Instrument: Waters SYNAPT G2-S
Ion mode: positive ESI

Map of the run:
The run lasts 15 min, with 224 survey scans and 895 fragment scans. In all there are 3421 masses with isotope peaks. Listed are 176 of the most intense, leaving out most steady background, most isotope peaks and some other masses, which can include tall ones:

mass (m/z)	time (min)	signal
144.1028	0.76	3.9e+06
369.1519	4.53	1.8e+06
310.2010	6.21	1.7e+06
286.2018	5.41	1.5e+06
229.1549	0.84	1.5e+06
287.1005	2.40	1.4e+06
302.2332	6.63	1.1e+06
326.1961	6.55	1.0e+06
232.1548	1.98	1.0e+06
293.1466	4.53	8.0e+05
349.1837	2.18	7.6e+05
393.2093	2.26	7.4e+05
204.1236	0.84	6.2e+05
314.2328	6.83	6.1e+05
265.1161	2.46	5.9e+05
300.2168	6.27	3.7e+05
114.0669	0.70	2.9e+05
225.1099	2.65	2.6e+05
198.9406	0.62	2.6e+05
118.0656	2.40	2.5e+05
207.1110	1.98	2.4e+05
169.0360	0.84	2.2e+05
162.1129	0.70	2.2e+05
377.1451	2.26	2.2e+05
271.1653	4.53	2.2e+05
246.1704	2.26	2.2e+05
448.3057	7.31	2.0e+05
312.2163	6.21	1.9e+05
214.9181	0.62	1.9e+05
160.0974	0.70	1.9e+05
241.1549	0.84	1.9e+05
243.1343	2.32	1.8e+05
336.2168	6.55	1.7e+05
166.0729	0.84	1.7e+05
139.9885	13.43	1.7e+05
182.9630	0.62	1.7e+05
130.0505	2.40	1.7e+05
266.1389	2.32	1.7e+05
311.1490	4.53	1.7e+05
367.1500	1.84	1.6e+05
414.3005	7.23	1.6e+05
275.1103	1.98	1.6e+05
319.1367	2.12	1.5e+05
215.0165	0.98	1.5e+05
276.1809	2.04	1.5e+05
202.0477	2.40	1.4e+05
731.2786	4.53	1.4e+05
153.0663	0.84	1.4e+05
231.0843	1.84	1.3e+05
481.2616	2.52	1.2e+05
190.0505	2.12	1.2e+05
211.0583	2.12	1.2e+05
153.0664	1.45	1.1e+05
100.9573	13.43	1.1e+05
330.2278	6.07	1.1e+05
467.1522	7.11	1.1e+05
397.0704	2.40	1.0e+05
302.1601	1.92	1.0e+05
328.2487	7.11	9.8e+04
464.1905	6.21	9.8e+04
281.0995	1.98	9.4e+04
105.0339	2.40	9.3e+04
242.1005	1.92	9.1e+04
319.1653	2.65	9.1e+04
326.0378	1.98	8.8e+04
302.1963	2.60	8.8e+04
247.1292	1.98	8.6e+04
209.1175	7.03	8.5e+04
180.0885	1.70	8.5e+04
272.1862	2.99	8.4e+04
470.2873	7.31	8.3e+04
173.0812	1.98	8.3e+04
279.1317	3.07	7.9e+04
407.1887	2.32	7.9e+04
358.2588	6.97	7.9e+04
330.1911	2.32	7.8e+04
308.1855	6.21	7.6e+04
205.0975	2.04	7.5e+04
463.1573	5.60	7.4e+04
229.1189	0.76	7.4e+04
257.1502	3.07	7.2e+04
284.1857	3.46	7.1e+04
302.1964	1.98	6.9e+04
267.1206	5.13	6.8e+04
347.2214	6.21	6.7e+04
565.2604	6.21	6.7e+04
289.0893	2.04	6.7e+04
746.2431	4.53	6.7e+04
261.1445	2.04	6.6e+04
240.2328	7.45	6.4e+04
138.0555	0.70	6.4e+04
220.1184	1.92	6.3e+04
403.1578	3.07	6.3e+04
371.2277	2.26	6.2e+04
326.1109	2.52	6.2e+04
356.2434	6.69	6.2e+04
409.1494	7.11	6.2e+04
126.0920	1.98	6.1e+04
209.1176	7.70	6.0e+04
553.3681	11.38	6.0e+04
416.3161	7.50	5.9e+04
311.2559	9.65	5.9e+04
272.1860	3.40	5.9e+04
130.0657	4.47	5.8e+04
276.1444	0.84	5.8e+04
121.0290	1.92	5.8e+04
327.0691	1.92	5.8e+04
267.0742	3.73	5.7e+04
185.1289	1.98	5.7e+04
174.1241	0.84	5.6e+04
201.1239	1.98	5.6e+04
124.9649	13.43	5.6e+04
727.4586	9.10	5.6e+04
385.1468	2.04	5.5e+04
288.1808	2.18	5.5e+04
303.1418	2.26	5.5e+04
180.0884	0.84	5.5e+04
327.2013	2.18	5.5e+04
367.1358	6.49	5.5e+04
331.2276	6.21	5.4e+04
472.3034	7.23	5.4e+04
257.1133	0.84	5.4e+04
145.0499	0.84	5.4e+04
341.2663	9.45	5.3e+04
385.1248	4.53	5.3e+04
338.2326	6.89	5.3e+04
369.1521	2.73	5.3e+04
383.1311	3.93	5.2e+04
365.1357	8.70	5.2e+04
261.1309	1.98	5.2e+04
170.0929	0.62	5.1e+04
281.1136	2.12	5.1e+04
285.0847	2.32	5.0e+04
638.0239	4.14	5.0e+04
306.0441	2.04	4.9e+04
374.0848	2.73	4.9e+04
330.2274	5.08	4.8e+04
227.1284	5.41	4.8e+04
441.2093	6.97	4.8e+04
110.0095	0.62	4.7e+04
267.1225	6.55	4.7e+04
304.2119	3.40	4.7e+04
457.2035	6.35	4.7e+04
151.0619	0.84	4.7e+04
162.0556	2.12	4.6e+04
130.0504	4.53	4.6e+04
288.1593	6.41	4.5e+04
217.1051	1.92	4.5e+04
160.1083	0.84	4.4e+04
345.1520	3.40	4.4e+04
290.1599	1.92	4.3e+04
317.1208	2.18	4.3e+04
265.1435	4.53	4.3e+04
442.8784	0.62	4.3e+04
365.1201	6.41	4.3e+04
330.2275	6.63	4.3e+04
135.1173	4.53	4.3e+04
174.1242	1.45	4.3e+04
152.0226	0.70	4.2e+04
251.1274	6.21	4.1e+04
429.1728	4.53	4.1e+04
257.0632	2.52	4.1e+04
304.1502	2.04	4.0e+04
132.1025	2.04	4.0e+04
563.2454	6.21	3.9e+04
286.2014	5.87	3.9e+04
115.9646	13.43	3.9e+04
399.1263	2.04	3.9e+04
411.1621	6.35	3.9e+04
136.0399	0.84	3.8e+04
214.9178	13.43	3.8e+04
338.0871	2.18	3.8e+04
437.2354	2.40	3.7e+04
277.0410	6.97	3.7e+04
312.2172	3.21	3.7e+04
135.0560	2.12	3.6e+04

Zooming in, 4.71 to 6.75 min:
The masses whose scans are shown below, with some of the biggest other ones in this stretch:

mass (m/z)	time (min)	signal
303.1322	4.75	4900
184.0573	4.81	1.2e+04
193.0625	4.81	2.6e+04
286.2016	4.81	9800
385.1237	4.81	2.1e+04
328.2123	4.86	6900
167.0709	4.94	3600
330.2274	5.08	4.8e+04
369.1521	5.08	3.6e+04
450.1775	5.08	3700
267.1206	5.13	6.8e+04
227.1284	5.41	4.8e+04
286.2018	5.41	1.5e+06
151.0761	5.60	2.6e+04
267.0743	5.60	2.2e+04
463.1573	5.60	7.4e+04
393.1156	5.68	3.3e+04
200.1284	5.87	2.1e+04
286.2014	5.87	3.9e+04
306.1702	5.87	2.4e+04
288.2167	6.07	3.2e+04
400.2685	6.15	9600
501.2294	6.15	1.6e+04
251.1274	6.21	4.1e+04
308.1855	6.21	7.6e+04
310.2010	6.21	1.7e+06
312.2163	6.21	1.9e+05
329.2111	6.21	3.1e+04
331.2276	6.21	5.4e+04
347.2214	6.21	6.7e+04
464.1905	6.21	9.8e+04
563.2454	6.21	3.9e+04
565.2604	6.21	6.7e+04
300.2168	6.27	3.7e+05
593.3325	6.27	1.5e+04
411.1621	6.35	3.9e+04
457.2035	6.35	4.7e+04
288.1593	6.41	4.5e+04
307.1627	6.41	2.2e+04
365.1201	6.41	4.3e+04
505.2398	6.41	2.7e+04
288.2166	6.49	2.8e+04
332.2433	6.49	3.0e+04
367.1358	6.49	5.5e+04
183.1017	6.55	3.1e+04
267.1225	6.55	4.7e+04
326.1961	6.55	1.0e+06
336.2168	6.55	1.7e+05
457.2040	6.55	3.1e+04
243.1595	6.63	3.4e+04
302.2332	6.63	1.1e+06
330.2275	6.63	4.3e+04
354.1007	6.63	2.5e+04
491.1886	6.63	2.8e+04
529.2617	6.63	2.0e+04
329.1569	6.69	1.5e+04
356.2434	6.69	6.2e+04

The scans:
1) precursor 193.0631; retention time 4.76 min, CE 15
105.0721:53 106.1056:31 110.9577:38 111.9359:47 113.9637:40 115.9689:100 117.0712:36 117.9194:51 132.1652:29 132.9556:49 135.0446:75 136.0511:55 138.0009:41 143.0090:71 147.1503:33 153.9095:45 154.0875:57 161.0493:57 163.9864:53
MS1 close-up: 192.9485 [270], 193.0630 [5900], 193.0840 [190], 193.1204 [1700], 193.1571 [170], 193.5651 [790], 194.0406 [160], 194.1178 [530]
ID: Likely multiply charged ion. Another ion of the same compound would help confirm this.

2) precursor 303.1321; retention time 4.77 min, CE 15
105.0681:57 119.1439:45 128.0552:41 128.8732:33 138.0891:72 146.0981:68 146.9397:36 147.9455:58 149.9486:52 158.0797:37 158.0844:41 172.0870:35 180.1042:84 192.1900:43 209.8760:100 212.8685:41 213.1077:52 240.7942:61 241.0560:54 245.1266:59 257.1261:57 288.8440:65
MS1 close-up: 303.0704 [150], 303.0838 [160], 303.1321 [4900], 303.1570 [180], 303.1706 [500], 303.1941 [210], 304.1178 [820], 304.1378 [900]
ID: Ion formula probably C14H20N2NaO4+. Another ion of the same compound would help confirm this. Much of the strong signal is not assigned to this ion.

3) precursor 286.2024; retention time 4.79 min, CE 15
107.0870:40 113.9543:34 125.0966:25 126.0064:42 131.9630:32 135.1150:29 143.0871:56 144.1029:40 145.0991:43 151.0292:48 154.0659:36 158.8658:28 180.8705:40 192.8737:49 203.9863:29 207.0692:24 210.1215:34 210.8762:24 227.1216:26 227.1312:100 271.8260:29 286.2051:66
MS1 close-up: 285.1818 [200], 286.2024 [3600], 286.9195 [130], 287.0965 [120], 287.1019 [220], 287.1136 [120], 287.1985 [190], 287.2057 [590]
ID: Small ions: 144.1029 C7H14NO2+, 107.0870 C8H11+. Formula: undetermined. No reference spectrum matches.

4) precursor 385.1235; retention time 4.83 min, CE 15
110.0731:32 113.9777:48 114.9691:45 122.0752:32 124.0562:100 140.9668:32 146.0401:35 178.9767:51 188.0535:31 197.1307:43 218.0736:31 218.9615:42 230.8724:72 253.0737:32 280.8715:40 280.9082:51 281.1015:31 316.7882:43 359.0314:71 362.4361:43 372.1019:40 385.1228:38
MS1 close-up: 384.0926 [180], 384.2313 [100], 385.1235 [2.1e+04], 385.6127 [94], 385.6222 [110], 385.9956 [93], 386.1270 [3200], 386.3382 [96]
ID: Ion formula probably C19H22NaO7+. Another ion of the same compound would help confirm this. Much of the strong signal is not assigned to this ion.

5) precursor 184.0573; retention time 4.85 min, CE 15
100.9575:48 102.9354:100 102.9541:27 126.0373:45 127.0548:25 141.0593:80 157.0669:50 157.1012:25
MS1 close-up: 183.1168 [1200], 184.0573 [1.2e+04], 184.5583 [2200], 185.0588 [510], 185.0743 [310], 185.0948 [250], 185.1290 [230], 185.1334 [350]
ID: Formula: undetermined. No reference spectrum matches.

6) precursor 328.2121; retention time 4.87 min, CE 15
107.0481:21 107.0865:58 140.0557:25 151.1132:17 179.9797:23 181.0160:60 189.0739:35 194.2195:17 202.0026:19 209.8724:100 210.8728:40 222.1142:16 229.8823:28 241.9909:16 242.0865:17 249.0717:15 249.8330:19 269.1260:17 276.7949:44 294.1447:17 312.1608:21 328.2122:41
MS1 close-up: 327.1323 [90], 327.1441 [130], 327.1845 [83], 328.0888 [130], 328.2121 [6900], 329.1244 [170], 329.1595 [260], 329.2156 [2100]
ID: Small ions: 151.1132 C10H15O+, 107.0865 C8H11+. Formula: undetermined. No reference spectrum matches.

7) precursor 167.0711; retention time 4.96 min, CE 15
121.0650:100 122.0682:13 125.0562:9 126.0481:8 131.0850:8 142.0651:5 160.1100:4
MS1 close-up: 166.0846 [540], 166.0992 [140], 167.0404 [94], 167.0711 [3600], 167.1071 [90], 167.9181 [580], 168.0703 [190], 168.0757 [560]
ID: Likely formula C9H10O3 ([M+H]+, ion C9H11O3+). A better scan would help confirm this.
Chance of each structure for C9H10O3 [M+H]+:
- 0.19 3-Methoxyphenylacetic acid, COc1cccc(CC(=O)O)c1
- 0.81 something else
Peaks:
- 121.0650: C8H9O+ (CH2O2 lost)

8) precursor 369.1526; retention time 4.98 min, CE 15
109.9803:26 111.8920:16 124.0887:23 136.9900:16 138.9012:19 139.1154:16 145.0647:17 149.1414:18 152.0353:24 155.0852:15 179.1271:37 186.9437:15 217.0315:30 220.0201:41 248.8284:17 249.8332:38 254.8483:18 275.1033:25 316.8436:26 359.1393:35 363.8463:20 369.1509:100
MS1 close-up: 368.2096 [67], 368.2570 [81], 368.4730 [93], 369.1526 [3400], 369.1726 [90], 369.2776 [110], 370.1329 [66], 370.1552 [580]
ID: Ion formula probably C16H26NaO8+. A better scan would help confirm this. Much of the strong signal is not assigned to this ion.

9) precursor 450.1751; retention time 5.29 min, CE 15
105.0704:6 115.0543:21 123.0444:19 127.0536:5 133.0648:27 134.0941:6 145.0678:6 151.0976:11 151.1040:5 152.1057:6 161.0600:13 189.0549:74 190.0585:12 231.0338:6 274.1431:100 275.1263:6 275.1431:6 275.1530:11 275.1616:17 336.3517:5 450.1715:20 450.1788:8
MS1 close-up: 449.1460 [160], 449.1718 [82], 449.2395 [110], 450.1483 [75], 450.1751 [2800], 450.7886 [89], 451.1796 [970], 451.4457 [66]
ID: Likely formula C22H27NO9 ([M+H]+, ion C22H28NO9+). Likely class: Organooxygen compounds.
Chance of each structure for C22H27NO9 [M+H]+:
- 0.17 O=C(O)C1OC(Oc2cc(C=CC=CC(=O)N3CCCCC3)ccc2O)C(O)C(O)C1O
- 0.06 O=C(O)C1OC(Oc2ccc(C=CC=CC(=O)N3CCCCC3)cc2O)C(O)C(O)C1O (in silico)
- 0.77 something else
Peaks:
- 105.0704: C8H9+
- 115.0543: C9H7+
- 123.0444: C7H7O2+
- 127.0536: C10H7+
- 133.0648: C9H9O+
- 151.0976: C6H15O4+
- 152.1057: C9H14NO+
- 161.0600: C10H9O2+
- 189.0549: C11H9O3+
- 274.1431: C16H20NO3+
- 275.1263: C16H19O4+
- 275.1431: C20H19O+
- 450.1715: precursor
- 450.1788: precursor

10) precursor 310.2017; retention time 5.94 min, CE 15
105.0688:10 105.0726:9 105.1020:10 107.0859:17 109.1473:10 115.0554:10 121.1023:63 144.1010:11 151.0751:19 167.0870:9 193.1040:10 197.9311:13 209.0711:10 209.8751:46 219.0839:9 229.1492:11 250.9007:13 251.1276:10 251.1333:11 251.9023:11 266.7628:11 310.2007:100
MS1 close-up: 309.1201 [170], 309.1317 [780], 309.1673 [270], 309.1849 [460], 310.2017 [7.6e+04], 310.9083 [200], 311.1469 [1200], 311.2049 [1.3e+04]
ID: Ion formula probably C17H28NO4+.

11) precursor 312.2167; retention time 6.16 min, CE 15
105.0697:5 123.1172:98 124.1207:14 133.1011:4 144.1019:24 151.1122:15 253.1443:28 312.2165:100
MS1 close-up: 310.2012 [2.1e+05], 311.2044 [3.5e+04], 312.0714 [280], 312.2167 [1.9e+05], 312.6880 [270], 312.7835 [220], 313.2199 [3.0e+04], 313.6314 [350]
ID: Ion formula C17H30NO4+; adduct and structure open.
Chance of each structure for C17H29NO4 [M+H]+:
- 0.23 CC(C)=CCCC(C)=CC(=O)OC(CC(=O)[O-])C[N+](C)(C)C
- 0.77 something else
Peaks:
- 105.0697: C8H9+
- 123.1172: C9H15+
- 133.1011: C10H13+
- 144.1019: C7H14NO2+
- 151.1122: C10H15O+
- 253.1443: C14H21O4+ (C3H9N lost)
- 312.2165: precursor

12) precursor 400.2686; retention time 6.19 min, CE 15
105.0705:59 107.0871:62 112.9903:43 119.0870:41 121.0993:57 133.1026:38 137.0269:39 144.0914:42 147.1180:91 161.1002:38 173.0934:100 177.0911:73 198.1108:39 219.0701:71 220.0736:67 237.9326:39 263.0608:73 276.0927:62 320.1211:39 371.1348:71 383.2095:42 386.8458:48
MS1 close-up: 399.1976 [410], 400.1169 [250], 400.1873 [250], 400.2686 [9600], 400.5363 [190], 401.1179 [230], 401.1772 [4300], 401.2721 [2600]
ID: Ion formula probably C21H38NO6+. Much of the strong signal is not assigned to this ion.

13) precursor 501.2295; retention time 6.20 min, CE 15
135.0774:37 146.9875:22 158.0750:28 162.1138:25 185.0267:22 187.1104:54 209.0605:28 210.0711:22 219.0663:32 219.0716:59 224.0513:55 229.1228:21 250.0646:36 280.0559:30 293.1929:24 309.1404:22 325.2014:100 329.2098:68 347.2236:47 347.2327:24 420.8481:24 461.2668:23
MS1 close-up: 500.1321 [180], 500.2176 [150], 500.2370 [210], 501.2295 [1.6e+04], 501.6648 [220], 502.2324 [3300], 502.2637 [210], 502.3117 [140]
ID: Formula: undetermined. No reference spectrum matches.

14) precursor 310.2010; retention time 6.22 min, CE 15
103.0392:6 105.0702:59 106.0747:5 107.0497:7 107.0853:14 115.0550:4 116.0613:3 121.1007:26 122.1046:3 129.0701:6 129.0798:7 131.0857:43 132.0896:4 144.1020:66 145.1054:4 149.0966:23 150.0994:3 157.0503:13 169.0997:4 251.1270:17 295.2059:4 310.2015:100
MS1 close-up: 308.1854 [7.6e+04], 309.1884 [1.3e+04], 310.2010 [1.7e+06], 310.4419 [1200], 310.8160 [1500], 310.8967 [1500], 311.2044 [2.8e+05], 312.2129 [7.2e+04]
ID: Tentatively the lipid CAR 10:3 (C17H27NO4, [M+H]+).
Peaks:
- 103.0392: C4H7O3+
- 105.0702: C8H9+
- 107.0497: C7H7O+
- 107.0853: C8H11+
- 115.0550: C9H7+
- 121.1007: C9H13+
- 129.0701: C10H9+
- 131.0857: C10H11+
- 144.1020: C7H14NO2+
- 149.0966: C10H13O+
- 157.0503: C7H9O4+
- 251.1270: C14H19O4+ (C3H9N lost)
- 310.2015: precursor

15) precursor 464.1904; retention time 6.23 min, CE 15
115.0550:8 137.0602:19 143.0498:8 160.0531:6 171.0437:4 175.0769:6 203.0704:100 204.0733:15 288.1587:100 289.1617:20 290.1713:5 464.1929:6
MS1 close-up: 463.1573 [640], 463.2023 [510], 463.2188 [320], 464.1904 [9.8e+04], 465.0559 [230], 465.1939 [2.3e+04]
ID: Likely formula C23H29NO9 ([M+H]+, ion C23H30NO9+). Likely class: Organooxygen compounds.
Chance of each structure for C23H29NO9 [M+H]+:
- 0.21 COc1cc(C=CC=CC(=O)N2CCCCC2)ccc1OC1OC(C(=O)O)C(O)C(O)C1O (in silico)
- 0.03 COc1ccc(C=CC=CC(=O)N2CCCCC2)cc1OC1OC(C(=O)O)C(O)C(O)C1O (in silico)
- 0.76 something else
Peaks:
- 115.0550: C9H7+
- 137.0602: C8H9O2+
- 143.0498: C10H7O+
- 171.0437: C11H7O2+
- 175.0769: C11H11O2+
- 203.0704: C12H11O3+
- 288.1587: C17H22NO3+
- 464.1929: precursor

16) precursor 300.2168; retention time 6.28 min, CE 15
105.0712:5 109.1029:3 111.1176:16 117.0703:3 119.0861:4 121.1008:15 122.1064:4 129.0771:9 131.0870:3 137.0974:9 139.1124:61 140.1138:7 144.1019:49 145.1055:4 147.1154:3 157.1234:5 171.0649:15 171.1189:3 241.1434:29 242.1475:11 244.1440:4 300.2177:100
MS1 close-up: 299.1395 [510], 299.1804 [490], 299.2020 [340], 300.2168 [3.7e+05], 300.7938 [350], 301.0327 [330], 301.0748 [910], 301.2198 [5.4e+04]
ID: Ion formula C16H30NO4+; adduct and structure open. Likely class: Fatty Acyls.
Peaks:
- 105.0712: C8H9+
- 111.1176: C8H15+
- 117.0703: C9H9+
- 119.0861: C9H11+
- 121.1008: C9H13+
- 131.0870: C10H11+
- 137.0974: C9H13O+
- 139.1124: C9H15O+
- 144.1019: C7H14NO2+
- 157.1234: C9H17O2+
- 171.0649: C8H11O4+
- 241.1434: C13H21O4+ (C3H9N lost)
- 300.2177: precursor

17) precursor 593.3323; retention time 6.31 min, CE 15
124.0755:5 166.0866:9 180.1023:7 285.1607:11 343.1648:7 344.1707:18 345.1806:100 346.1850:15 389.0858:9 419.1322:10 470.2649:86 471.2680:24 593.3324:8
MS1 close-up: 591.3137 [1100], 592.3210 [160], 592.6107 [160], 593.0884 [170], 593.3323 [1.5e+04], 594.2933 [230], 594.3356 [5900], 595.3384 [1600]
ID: Likely formula C33H44N4O6 ([M+H]+, ion C33H45N4O6+). Likely class: Tetrapyrroles and derivatives.
Chance of each structure for C33H44N4O6 [M+H]+:
- 0.49 Urobilinogen, CCC1=C(C)C(Cc2[nH]c(Cc3[nH]c(CC4NC(=O)C(C)=C4CC)c(C)c3CCC(=O)O)c(CCC(=O)O)c2C)NC1=O
- 0.03 CCC1=C(C)C(Cc2[nH]c(Cc3[nH]c(CC4NC(=O)C(CC)=C4C)c(C)c3CCC(=O)O)c(CCC(=O)O)c2C)NC1=O
- 0.03 CCC=C(C)C(Cc1[nH]c(C=C2N=C(CC3NC(=O)C(C)=C3CC)C(C)=C2CCC(=O)O)c(CCC(=O)O)c1C)NC=O
- 0.45 something else
Peaks:
- 124.0755: C7H10NO+
- 166.0866: C9H12NO2+
- 180.1023: C10H14NO2+
- 285.1607: C17H21N2O2+
- 343.1648: C19H23N2O4+
- 345.1806: C19H25N2O4+
- 470.2649: C26H36N3O5+
- 593.3324: precursor

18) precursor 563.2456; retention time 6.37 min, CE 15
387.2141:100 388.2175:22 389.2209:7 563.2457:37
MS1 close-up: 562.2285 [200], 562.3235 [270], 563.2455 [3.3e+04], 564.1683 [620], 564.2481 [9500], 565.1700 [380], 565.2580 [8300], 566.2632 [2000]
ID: Likely formula C27H40O11 ([M+Na]+, ion C27H40NaO11+).
Chance of each structure for C27H40O11 [M+Na]+:
- 0.16 Tetrahydroaldosterone-3-glucuronide, CC12CCC(OC3OC(C(=O)O)C(O)C(O)C3O)CC1CCC1C2C2CC3(C(O)O2)C(C(=O)CO)CCC13
- 0.12 CC12CCC(O)CC1CCC1C2C(=O)CC2(C)C1CCC2(O)C(=O)COC1OC(C(=O)O)C(O)C(O)C1O
- 0.72 something else
Peaks:
- 387.2141: C21H32NaO5+
- 563.2457: precursor

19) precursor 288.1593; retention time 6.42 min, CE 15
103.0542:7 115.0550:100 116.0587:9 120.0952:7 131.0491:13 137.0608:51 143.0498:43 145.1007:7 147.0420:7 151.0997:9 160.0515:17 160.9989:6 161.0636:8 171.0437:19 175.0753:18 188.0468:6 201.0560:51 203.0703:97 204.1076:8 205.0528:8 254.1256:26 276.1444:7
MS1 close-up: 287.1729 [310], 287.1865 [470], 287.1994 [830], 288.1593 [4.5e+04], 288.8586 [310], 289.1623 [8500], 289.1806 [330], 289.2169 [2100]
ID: Ion formula C17H22NO3+; adduct and structure open.
Peaks:
- 103.0542: C8H7+
- 115.0550: C9H7+
- 131.0491: C9H7O+
- 137.0608: C8H9O2+
- 143.0498: C10H7O+
- 145.1007: C11H13+
- 171.0437: C11H7O2+
- 175.0753: C11H11O2+
- 201.0560: C12H9O3+ (C5H13N lost)
- 203.0703: C12H11O3+ (C5H11N lost)

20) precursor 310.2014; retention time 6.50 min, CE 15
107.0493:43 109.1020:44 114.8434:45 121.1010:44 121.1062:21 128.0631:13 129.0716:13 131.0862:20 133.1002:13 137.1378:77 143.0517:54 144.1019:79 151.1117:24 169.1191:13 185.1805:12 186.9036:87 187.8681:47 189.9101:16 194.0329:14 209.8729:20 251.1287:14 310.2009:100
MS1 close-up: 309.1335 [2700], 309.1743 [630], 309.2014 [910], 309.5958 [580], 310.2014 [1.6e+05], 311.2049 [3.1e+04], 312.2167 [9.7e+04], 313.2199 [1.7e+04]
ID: Ion formula probably C17H28NO4+. A better scan would help confirm this. Much of the strong signal is not assigned to this ion.

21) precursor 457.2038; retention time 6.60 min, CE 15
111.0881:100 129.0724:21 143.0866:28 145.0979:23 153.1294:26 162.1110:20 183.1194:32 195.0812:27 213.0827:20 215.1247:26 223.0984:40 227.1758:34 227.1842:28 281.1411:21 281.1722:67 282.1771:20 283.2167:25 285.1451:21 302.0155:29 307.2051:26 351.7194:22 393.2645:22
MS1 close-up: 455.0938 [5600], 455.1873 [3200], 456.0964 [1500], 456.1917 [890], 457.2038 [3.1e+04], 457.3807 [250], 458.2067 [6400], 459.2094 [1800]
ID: Neutral losses: C6H8O6 to 281.1722. Small ions: 143.0866 C11H11+. Formula: undetermined. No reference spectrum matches.

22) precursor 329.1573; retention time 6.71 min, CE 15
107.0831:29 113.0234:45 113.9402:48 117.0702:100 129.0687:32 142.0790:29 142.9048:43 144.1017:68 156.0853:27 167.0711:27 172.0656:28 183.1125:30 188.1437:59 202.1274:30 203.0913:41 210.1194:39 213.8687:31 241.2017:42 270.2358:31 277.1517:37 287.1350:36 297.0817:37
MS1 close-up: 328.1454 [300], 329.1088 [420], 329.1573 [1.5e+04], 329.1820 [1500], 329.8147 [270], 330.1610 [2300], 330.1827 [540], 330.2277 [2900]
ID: Small ions: 117.0702 C9H9+, 113.0234 C5H5O3+. Formula: undetermined. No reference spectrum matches.

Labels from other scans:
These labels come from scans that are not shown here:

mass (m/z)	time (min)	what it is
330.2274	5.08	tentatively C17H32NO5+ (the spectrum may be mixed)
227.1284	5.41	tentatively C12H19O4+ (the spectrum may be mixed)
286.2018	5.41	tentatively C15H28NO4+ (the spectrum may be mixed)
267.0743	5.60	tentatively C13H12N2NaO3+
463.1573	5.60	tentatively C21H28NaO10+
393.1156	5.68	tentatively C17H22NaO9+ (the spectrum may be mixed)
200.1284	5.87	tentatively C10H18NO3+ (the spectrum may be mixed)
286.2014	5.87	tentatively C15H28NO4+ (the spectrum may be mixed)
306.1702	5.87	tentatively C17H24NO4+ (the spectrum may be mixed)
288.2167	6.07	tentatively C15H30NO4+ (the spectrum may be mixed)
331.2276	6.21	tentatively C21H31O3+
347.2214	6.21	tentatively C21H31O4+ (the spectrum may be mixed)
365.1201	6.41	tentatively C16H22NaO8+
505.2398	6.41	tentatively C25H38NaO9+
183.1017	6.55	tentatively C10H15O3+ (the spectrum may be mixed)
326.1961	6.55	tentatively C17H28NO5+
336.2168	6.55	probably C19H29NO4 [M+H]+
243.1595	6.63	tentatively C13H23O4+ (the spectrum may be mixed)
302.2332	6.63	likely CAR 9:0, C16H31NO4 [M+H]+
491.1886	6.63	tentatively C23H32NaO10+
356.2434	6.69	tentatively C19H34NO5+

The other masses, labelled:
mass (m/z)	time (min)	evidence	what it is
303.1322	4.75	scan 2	tentatively C14H20N2NaO4+ (the spectrum may be mixed)
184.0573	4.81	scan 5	unknown
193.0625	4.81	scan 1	probably a multiply charged ion
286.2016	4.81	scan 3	unknown
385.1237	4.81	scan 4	tentatively C19H22NaO7+ (the spectrum may be mixed)
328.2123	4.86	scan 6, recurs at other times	unknown (perhaps background, or a peak's tail)
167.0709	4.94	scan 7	probably C9H10O3 [M+H]+
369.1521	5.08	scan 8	tentatively C16H26NaO8+ (the spectrum may be mixed)
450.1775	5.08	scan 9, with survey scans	probably an isotope peak of 449.1779, and not the ion that its scan alone suggests
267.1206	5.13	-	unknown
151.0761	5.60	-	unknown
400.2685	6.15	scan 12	tentatively C21H38NO6+ (the spectrum may be mixed)
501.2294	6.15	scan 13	unknown
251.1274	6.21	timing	probably an in-source fragment of the molecule that gives 310.2010 (tentatively CAR 10:3)
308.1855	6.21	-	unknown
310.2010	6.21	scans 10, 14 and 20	tentatively CAR 10:3, C17H27NO4 [M+H]+
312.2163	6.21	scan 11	C17H30NO4+
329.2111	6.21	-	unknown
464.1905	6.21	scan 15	probably C23H29NO9 [M+H]+
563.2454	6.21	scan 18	probably C27H40O11 [M+Na]+
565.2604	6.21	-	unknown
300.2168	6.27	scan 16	C16H30NO4+
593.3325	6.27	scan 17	probably C33H44N4O6 [M+H]+
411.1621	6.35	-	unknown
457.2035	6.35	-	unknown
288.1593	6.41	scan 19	C17H22NO3+
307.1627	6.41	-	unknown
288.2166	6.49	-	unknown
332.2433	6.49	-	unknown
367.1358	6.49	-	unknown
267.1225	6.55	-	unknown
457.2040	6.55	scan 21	unknown
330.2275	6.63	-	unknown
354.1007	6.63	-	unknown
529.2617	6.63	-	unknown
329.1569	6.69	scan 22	unknown

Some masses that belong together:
- At 6.21 min, 2 masses probably come from one molecule, tentatively CAR 10:3 (C17H27NO4): 310.2010 [M+H]+ and 251.1274 fragment.